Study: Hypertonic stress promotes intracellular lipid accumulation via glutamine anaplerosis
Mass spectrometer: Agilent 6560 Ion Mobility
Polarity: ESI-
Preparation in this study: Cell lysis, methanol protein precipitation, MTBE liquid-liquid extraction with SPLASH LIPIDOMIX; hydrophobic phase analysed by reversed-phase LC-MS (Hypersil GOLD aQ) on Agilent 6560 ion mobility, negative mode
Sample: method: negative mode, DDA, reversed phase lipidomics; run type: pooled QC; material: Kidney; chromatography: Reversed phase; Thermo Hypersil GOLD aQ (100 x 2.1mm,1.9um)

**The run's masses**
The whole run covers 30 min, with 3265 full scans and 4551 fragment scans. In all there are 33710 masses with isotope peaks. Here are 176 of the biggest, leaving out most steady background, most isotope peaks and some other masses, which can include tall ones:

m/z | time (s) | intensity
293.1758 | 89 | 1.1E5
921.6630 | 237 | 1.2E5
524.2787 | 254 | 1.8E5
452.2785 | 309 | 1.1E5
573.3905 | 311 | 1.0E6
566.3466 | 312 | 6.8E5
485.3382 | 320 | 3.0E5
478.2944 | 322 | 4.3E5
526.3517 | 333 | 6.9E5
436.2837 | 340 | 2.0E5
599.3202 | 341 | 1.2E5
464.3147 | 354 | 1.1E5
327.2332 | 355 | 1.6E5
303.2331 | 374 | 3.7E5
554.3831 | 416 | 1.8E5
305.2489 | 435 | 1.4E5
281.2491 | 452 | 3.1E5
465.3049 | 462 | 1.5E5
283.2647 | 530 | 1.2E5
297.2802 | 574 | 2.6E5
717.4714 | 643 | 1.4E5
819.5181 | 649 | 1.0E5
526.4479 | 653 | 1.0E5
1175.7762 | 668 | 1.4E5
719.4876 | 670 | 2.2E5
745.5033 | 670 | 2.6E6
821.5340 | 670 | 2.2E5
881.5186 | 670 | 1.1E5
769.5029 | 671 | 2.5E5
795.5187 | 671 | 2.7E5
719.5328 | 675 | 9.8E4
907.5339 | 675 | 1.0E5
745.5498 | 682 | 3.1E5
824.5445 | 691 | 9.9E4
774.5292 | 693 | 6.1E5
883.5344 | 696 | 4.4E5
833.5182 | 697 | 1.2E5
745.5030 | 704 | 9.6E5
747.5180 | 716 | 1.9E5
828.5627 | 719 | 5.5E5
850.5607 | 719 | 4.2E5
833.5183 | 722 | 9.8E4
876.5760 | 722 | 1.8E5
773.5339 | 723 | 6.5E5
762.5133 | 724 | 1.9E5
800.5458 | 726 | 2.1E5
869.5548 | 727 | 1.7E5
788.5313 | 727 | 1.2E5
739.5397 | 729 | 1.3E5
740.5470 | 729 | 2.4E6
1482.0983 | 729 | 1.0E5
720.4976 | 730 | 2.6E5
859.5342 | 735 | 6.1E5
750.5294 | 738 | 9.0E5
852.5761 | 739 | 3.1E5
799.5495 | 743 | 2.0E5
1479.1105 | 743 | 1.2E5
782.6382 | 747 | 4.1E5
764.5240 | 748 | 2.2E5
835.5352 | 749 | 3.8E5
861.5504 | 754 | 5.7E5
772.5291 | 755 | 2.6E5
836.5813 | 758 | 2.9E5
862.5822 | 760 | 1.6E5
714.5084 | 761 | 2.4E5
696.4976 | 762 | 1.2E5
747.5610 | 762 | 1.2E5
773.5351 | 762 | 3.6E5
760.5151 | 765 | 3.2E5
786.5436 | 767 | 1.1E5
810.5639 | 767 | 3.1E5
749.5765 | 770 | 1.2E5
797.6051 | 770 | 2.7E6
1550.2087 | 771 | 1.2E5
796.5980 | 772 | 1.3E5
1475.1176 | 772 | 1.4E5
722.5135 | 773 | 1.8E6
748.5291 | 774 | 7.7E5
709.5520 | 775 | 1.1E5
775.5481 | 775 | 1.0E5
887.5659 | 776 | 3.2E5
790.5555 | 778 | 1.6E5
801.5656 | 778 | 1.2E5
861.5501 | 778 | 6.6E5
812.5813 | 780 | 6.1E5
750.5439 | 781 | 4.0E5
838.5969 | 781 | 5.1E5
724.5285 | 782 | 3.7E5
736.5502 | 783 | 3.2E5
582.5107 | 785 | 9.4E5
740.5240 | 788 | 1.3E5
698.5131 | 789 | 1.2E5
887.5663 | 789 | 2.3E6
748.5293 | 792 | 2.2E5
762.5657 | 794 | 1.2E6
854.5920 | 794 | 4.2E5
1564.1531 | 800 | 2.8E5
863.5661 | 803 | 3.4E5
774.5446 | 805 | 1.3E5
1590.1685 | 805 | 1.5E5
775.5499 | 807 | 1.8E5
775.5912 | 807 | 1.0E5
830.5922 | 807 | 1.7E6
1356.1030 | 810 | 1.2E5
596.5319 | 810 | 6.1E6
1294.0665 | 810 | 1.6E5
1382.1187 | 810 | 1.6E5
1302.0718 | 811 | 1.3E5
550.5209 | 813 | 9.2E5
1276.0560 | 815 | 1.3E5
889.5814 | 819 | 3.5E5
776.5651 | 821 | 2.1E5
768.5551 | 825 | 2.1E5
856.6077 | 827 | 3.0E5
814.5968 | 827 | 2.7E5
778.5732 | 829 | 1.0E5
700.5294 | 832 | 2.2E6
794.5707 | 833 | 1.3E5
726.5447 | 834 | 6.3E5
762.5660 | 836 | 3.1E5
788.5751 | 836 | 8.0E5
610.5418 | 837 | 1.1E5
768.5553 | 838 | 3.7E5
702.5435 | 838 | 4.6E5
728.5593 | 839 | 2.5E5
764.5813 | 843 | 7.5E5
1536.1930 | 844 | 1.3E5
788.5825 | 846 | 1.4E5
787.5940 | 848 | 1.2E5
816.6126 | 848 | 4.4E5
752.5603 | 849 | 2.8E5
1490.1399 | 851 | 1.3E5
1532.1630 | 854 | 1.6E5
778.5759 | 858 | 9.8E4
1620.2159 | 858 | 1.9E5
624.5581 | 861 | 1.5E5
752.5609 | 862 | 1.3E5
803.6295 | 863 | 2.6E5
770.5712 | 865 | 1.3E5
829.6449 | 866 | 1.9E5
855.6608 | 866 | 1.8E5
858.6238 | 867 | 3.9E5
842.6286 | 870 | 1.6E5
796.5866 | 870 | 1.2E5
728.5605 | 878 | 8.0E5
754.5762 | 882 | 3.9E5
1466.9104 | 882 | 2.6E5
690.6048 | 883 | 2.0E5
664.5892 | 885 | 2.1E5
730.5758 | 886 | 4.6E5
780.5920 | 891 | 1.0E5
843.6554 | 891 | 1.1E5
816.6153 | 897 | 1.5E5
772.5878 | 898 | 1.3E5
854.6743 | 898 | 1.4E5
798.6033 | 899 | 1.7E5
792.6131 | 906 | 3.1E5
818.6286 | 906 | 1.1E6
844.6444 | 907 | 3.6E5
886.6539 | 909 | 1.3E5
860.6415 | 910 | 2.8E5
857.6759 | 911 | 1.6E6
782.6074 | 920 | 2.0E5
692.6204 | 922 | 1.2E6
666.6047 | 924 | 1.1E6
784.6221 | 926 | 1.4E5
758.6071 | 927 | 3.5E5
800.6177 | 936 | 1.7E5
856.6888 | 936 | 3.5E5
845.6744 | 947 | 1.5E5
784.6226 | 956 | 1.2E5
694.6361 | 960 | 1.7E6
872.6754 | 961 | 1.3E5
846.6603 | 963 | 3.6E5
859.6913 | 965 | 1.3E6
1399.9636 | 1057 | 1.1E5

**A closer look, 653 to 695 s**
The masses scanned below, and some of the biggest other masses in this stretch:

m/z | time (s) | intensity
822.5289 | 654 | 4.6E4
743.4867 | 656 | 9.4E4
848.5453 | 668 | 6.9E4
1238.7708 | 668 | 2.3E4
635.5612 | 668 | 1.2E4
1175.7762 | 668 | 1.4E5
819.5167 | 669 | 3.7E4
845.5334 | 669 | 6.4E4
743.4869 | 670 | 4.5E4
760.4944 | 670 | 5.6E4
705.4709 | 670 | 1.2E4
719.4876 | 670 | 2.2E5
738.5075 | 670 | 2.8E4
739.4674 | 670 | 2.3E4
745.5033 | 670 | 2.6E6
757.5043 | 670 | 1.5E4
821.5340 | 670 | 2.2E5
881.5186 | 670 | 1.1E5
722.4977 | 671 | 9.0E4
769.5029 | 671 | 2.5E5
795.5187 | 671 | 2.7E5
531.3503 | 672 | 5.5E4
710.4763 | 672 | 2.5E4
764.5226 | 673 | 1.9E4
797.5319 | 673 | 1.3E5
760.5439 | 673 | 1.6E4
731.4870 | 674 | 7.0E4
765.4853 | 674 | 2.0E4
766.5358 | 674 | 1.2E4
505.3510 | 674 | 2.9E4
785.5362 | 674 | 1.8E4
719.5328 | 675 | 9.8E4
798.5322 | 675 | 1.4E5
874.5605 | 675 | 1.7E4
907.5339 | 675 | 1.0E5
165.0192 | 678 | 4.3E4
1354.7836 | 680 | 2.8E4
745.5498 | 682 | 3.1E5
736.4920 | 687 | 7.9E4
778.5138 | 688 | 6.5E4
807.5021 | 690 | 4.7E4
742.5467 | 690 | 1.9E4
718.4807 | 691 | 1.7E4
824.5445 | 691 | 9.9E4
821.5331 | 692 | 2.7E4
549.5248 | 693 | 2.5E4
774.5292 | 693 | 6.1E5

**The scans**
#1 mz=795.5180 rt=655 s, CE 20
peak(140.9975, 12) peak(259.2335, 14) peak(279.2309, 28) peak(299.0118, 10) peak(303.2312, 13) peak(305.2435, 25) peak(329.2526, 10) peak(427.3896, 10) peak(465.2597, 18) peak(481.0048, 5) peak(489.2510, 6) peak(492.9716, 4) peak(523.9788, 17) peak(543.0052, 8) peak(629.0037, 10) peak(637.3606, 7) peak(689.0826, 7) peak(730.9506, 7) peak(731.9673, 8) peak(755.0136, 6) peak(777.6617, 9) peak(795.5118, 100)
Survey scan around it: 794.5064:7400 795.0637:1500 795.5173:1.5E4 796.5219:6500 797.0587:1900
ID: Best ion formula, uncertain: C44H76O10P-.

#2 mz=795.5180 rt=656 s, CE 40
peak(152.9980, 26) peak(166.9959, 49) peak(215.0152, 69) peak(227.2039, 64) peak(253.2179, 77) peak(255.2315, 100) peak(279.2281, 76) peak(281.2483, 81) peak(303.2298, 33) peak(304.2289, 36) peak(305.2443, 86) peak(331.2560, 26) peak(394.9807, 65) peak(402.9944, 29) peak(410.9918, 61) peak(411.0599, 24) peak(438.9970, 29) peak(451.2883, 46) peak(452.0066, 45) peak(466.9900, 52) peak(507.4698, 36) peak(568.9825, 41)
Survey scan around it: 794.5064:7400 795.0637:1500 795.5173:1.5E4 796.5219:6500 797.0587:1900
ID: Best ion formula, uncertain: C44H76O10P-. A better scan would help confirm this. Some main peaks are unassigned, so the spectrum may be mixed.

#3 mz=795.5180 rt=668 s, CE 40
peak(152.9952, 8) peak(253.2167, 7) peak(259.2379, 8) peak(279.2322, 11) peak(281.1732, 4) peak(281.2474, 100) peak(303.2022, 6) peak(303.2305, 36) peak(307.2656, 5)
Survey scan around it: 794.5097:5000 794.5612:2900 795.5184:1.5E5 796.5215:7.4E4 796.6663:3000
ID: [M-H]- of PG 18:1_20:4, C44H77O10P (rule-based lipid annotation). Chain lengths come from the fragments; sn-positions and double-bond positions are open.
Annotated peaks: 152.9952 = C3H6O5P-; 253.2167 = C16H29O2-; 279.2322 = C18H31O2-; 281.2474 = C18H33O2-

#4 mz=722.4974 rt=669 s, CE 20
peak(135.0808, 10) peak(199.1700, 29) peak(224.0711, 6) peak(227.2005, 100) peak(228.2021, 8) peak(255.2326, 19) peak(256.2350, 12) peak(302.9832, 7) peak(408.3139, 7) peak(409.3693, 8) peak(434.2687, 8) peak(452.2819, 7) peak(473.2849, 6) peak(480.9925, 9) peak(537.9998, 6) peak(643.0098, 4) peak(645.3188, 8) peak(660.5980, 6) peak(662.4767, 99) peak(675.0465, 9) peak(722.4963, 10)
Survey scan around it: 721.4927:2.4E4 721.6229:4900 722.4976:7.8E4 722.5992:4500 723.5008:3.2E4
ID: Fragments are those of a phosphatidylcholine. Mass fits PC 14:0_14:0, C36H72NO8P, as [M+HCOO]-.
Annotated peaks: 135.0808 = C9H11O-; 199.1700 = C12H23O2-; 224.0711 = C14H10NO2-; 227.2005 = C14H27O2-; 255.2326 = C16H31O2-; 662.4767 = C35H69NO8P- (loss of C2H4O2); 722.4963 = C37H73NO10P- (precursor)

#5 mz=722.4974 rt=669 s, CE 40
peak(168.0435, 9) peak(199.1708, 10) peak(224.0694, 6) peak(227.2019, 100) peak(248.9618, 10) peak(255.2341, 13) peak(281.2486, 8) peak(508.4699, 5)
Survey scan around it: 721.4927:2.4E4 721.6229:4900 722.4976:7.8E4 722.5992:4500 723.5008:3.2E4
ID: Probably PC 28:0, C36H72NO8P, as [M+HCOO]-. A better scan would help confirm this.
Annotated peaks: 168.0435 = C4H11NO4P-; 224.0694 = C7H15NO5P-; 227.2019 = C14H27O2-; 281.2486 = C18H33O2-

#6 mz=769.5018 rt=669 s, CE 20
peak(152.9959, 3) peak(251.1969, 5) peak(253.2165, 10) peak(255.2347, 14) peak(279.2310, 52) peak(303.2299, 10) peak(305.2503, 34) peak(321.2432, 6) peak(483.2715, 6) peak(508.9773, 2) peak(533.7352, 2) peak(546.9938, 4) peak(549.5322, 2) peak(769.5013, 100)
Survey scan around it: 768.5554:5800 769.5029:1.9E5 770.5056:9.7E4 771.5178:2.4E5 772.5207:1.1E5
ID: PG 18:2_18:2, C42H75O10P, [M-H]-; phosphatidylglycerol (or its isomer BMP) by its class-specific fragments.
Annotated peaks: 152.9959 = C3H6O5P-; 253.2165 = C16H29O2-; 321.2432 = C20H33O3-; 483.2715 = C22H44O9P-; 769.5013 = C42H74O10P- (precursor)

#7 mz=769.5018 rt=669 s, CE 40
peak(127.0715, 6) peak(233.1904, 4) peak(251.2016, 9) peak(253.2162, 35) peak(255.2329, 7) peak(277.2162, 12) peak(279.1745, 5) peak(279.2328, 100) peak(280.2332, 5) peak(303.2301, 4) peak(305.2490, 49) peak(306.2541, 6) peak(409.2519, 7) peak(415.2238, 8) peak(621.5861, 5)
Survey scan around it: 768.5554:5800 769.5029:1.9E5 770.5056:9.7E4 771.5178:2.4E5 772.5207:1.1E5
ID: The ion is C42H74O10P-. Likely class: Glycerophospholipids.
Annotated peaks: 233.1904 = C16H25O-; 251.2016 = C16H27O2-; 253.2162 = C16H29O2-; 255.2329 = C16H31O2-; 277.2162 = C18H29O2-; 279.1745 = C20H23O-; 279.2328 = C18H31O2-; 409.2519 = C30H33O-; 415.2238 = C21H36O6P-

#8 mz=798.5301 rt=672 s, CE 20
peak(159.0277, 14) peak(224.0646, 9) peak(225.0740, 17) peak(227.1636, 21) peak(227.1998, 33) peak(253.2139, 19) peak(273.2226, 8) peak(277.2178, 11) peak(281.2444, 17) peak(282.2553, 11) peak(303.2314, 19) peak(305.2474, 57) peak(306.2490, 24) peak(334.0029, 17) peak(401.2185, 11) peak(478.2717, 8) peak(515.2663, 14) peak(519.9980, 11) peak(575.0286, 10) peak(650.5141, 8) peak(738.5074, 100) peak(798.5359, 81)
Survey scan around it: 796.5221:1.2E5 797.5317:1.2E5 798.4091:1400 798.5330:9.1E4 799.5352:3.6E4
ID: The fragments point to phosphatidylcholine: PC 14:0_20:4, C42H76NO8P, [M+HCOO]-. Chain lengths come from the fragments; sn-positions and double-bond positions are open.
Annotated peaks: 227.1636 = C13H23O3-; 303.2314 = C20H31O2-; 305.2474 = C20H33O2-; 478.2717 = C26H41NO5P-; 650.5141 = C42H68NO4-; 738.5074 = C41H73NO8P- (loss of C2H4O2); 798.5359 = C43H77NO10P- (precursor)

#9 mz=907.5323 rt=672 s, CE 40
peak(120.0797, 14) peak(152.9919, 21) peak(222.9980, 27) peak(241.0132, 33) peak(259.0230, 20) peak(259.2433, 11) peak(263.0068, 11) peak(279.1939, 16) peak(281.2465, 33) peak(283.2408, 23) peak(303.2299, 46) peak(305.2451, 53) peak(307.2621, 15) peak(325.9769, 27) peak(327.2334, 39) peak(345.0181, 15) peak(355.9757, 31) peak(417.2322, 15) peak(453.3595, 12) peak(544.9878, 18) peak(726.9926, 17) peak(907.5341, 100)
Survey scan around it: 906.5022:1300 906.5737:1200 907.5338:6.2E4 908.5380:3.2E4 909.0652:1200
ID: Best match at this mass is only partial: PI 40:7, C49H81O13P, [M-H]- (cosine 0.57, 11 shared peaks).

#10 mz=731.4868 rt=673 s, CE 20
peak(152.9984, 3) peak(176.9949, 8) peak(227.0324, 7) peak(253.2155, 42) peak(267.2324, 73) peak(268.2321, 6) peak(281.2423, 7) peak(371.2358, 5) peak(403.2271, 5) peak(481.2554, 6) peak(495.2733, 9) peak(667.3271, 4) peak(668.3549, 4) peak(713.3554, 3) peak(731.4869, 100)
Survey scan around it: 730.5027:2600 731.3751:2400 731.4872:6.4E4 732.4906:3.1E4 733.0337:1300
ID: Ion C39H72O10P-, likely [M-H]- of C39H73O10P; structure open.
Annotated peaks: 176.9949 = C5H6O5P-; 227.0324 = C6H12O7P-; 267.2324 = C17H31O2-; 481.2554 = C22H42O9P-; 731.4869 = C39H72O10P- (precursor)

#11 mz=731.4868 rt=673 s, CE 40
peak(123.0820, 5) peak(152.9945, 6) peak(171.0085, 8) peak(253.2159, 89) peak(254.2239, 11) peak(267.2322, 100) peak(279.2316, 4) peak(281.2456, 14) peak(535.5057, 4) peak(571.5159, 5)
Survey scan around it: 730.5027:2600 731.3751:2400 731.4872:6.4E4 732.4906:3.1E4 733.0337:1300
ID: The fragments point to phosphatidylglycerol (or its isomer BMP): PG 16:1_17:1, C39H73O10P, [M-H]-.
Annotated peaks: 123.0820 = C8H11O-; 152.9945 = C3H6O5P-; 253.2159 = C16H29O2-; 267.2322 = C17H31O2-; 279.2316 = C18H31O2-

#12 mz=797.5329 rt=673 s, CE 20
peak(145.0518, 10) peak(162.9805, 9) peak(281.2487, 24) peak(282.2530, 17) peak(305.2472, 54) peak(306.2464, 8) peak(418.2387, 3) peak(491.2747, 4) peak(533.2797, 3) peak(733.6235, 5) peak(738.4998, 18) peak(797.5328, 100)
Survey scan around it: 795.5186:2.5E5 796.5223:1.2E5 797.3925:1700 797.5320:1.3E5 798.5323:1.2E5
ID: Ion C44H78O10P-, likely [M-H]- of C44H79O10P; structure open. Likely class: Glycerophospholipids.
Annotated peaks: 162.9805 = C4H4O5P-; 281.2487 = C18H33O2-; 305.2472 = C20H33O2-; 491.2747 = C24H44O8P-; 797.5328 = C44H78O10P- (precursor)

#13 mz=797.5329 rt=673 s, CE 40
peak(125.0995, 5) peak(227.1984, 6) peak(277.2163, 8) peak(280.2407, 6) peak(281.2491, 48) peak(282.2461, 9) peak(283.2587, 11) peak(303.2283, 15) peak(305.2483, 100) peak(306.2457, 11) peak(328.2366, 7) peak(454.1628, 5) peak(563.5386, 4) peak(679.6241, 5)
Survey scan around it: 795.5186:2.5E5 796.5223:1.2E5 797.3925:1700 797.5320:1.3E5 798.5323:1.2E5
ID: Ion C44H78O10P-, likely [M-H]- of C44H79O10P; structure open. Likely class: Glycerophospholipids. A better scan would help confirm this.
Annotated peaks: 277.2163 = C18H29O2-; 305.2483 = C20H33O2-; 563.5386 = C37H71O3-

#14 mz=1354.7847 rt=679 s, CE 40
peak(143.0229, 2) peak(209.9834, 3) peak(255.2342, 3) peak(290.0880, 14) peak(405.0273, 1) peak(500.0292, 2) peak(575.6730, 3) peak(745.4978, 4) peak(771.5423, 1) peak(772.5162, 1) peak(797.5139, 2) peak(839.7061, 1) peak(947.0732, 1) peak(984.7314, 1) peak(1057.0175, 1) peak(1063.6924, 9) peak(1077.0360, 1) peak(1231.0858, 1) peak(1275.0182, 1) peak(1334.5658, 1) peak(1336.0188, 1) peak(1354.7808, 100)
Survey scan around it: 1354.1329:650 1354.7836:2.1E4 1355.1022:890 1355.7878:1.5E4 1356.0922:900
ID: Best ion formula, uncertain: C65H116N3O26-.
Annotated peaks: 143.0229 = C5H5NO4-•; 290.0880 = C11H16NO8-; 839.7061 = C49H95N2O8-; 1063.6924 = C59H99O16-; 1354.7808 = C65H116N3O26- (precursor)

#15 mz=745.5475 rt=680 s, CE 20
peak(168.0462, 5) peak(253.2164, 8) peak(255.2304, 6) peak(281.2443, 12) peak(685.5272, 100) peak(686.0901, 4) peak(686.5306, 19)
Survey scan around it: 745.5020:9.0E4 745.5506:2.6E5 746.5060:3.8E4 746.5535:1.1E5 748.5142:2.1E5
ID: Best ion formula, uncertain: C41H77O11-.

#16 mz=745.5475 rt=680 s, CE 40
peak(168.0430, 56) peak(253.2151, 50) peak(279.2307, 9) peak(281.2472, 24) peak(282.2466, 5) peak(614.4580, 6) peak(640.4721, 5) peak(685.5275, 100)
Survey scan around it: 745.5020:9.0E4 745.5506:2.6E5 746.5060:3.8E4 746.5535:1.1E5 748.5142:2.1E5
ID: [M+HCOO]- of SM 34:2;O2, C39H77N2O6P (rule-based lipid annotation).
Annotated peaks: 168.0430 = C4H11NO4P-; 281.2472 = C18H33O2-; 685.5275 = C38H74N2O6P- (loss of C2H4O2)

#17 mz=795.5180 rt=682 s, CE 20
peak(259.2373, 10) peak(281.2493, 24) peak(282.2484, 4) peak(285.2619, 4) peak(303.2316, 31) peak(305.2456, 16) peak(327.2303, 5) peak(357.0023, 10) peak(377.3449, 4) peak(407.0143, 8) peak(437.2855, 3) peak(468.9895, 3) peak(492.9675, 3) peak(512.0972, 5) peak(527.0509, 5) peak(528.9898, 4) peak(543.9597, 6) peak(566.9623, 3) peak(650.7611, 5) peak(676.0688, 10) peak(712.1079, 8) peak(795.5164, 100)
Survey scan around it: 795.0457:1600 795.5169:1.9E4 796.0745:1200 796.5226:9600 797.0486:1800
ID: Level 3: PG 18:1_20:4 | C44H77O10P | [M-H]-. Double-bond positions are not determined.
Annotated peaks: 303.2316 = C20H31O2-; 327.2303 = C15H36O5P-; 795.5164 = C44H76O10P- (precursor)

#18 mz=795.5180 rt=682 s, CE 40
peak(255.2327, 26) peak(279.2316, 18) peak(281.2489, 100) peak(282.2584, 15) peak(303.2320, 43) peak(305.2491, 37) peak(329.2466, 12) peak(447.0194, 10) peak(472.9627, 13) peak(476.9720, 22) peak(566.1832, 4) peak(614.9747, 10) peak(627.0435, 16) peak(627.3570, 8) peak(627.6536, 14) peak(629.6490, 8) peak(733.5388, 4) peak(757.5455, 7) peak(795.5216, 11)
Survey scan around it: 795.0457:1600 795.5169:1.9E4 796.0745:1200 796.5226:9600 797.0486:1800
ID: The ion is C44H76O10P-.

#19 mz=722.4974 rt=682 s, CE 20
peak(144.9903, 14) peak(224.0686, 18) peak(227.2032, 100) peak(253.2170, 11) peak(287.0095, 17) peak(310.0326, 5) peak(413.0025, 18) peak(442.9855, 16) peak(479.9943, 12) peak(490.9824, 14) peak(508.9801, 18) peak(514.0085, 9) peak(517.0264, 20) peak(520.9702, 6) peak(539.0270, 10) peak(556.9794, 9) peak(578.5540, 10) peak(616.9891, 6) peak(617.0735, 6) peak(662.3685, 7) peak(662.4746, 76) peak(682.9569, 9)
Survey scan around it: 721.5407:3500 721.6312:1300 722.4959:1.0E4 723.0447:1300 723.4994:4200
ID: The ion is C37H73NO10P-.

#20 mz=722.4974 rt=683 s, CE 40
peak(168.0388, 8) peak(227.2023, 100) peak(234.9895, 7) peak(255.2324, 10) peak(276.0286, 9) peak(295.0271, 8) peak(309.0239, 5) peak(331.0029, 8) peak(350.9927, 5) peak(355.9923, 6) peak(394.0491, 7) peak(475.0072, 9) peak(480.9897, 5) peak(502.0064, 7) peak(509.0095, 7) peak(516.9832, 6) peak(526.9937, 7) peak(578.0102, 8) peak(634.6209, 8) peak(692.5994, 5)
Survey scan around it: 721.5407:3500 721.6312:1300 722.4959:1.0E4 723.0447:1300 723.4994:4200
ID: The ion is C37H73NO10P-.

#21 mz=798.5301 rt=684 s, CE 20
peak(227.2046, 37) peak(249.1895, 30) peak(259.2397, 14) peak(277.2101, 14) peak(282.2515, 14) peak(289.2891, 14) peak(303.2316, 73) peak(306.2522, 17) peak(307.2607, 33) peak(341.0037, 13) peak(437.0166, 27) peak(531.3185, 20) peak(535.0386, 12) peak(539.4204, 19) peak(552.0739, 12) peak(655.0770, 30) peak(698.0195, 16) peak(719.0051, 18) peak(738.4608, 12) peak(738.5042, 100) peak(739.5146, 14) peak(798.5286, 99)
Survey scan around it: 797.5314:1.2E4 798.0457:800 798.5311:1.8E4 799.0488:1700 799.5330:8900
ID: Ion C43H77NO10P-, likely [M+CH3COO]- of C41H74NO8P; structure open.

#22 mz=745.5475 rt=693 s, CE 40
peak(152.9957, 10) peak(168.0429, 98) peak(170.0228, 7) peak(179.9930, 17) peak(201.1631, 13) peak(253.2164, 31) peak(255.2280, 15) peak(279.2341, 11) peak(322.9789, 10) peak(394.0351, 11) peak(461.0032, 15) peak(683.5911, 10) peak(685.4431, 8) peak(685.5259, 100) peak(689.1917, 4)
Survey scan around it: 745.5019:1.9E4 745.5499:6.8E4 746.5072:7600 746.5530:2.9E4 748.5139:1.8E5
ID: Best ion formula, uncertain: C41H77O11-.
Annotated peaks: 168.0429 = C8H8O4-•; 253.2164 = C16H29O2-; 685.5259 = C39H73O9- (loss of C2H4O2)

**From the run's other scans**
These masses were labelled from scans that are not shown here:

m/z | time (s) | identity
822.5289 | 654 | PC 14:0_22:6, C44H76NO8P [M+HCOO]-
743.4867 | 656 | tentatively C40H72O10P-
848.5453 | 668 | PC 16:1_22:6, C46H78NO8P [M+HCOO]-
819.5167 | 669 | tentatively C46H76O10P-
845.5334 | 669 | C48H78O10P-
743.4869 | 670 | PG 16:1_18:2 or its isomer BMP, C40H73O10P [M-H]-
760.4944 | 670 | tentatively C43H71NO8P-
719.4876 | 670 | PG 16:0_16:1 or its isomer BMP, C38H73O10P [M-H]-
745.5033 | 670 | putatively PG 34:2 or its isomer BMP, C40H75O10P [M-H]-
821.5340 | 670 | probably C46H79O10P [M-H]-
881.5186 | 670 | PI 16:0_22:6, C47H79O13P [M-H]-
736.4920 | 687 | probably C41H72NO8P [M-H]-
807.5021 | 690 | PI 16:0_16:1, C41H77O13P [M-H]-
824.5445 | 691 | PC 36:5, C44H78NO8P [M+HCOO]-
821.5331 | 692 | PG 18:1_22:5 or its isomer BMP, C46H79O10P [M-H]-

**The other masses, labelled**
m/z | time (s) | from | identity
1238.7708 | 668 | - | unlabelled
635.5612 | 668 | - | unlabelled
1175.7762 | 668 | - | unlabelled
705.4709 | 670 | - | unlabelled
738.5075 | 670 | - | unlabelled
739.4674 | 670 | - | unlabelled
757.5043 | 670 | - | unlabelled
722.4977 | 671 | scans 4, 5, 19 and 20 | PC 14:0_14:0, C36H72NO8P [M+HCOO]-
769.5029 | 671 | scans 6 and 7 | PG 18:2_18:2 or its isomer BMP, C42H75O10P [M-H]-
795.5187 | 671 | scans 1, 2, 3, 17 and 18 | PG 18:1_20:4 or its isomer BMP, C44H77O10P [M-H]-
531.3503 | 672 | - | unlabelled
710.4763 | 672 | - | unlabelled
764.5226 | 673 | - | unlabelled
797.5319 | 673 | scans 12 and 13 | probably C44H79O10P [M-H]-
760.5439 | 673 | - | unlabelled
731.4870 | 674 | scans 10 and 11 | PG 16:1_17:1 or its isomer BMP, C39H73O10P [M-H]-
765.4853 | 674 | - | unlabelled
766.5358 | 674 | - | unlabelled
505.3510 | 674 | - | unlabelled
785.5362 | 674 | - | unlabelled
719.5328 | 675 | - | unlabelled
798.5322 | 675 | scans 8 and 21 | PC 14:0_20:4, C42H76NO8P [M+HCOO]-
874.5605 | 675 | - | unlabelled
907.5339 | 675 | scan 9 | unlabelled
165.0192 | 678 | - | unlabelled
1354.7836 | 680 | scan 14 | tentatively C65H116N3O26-
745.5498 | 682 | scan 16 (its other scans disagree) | SM 34:2;O2, C39H77N2O6P [M+HCOO]-
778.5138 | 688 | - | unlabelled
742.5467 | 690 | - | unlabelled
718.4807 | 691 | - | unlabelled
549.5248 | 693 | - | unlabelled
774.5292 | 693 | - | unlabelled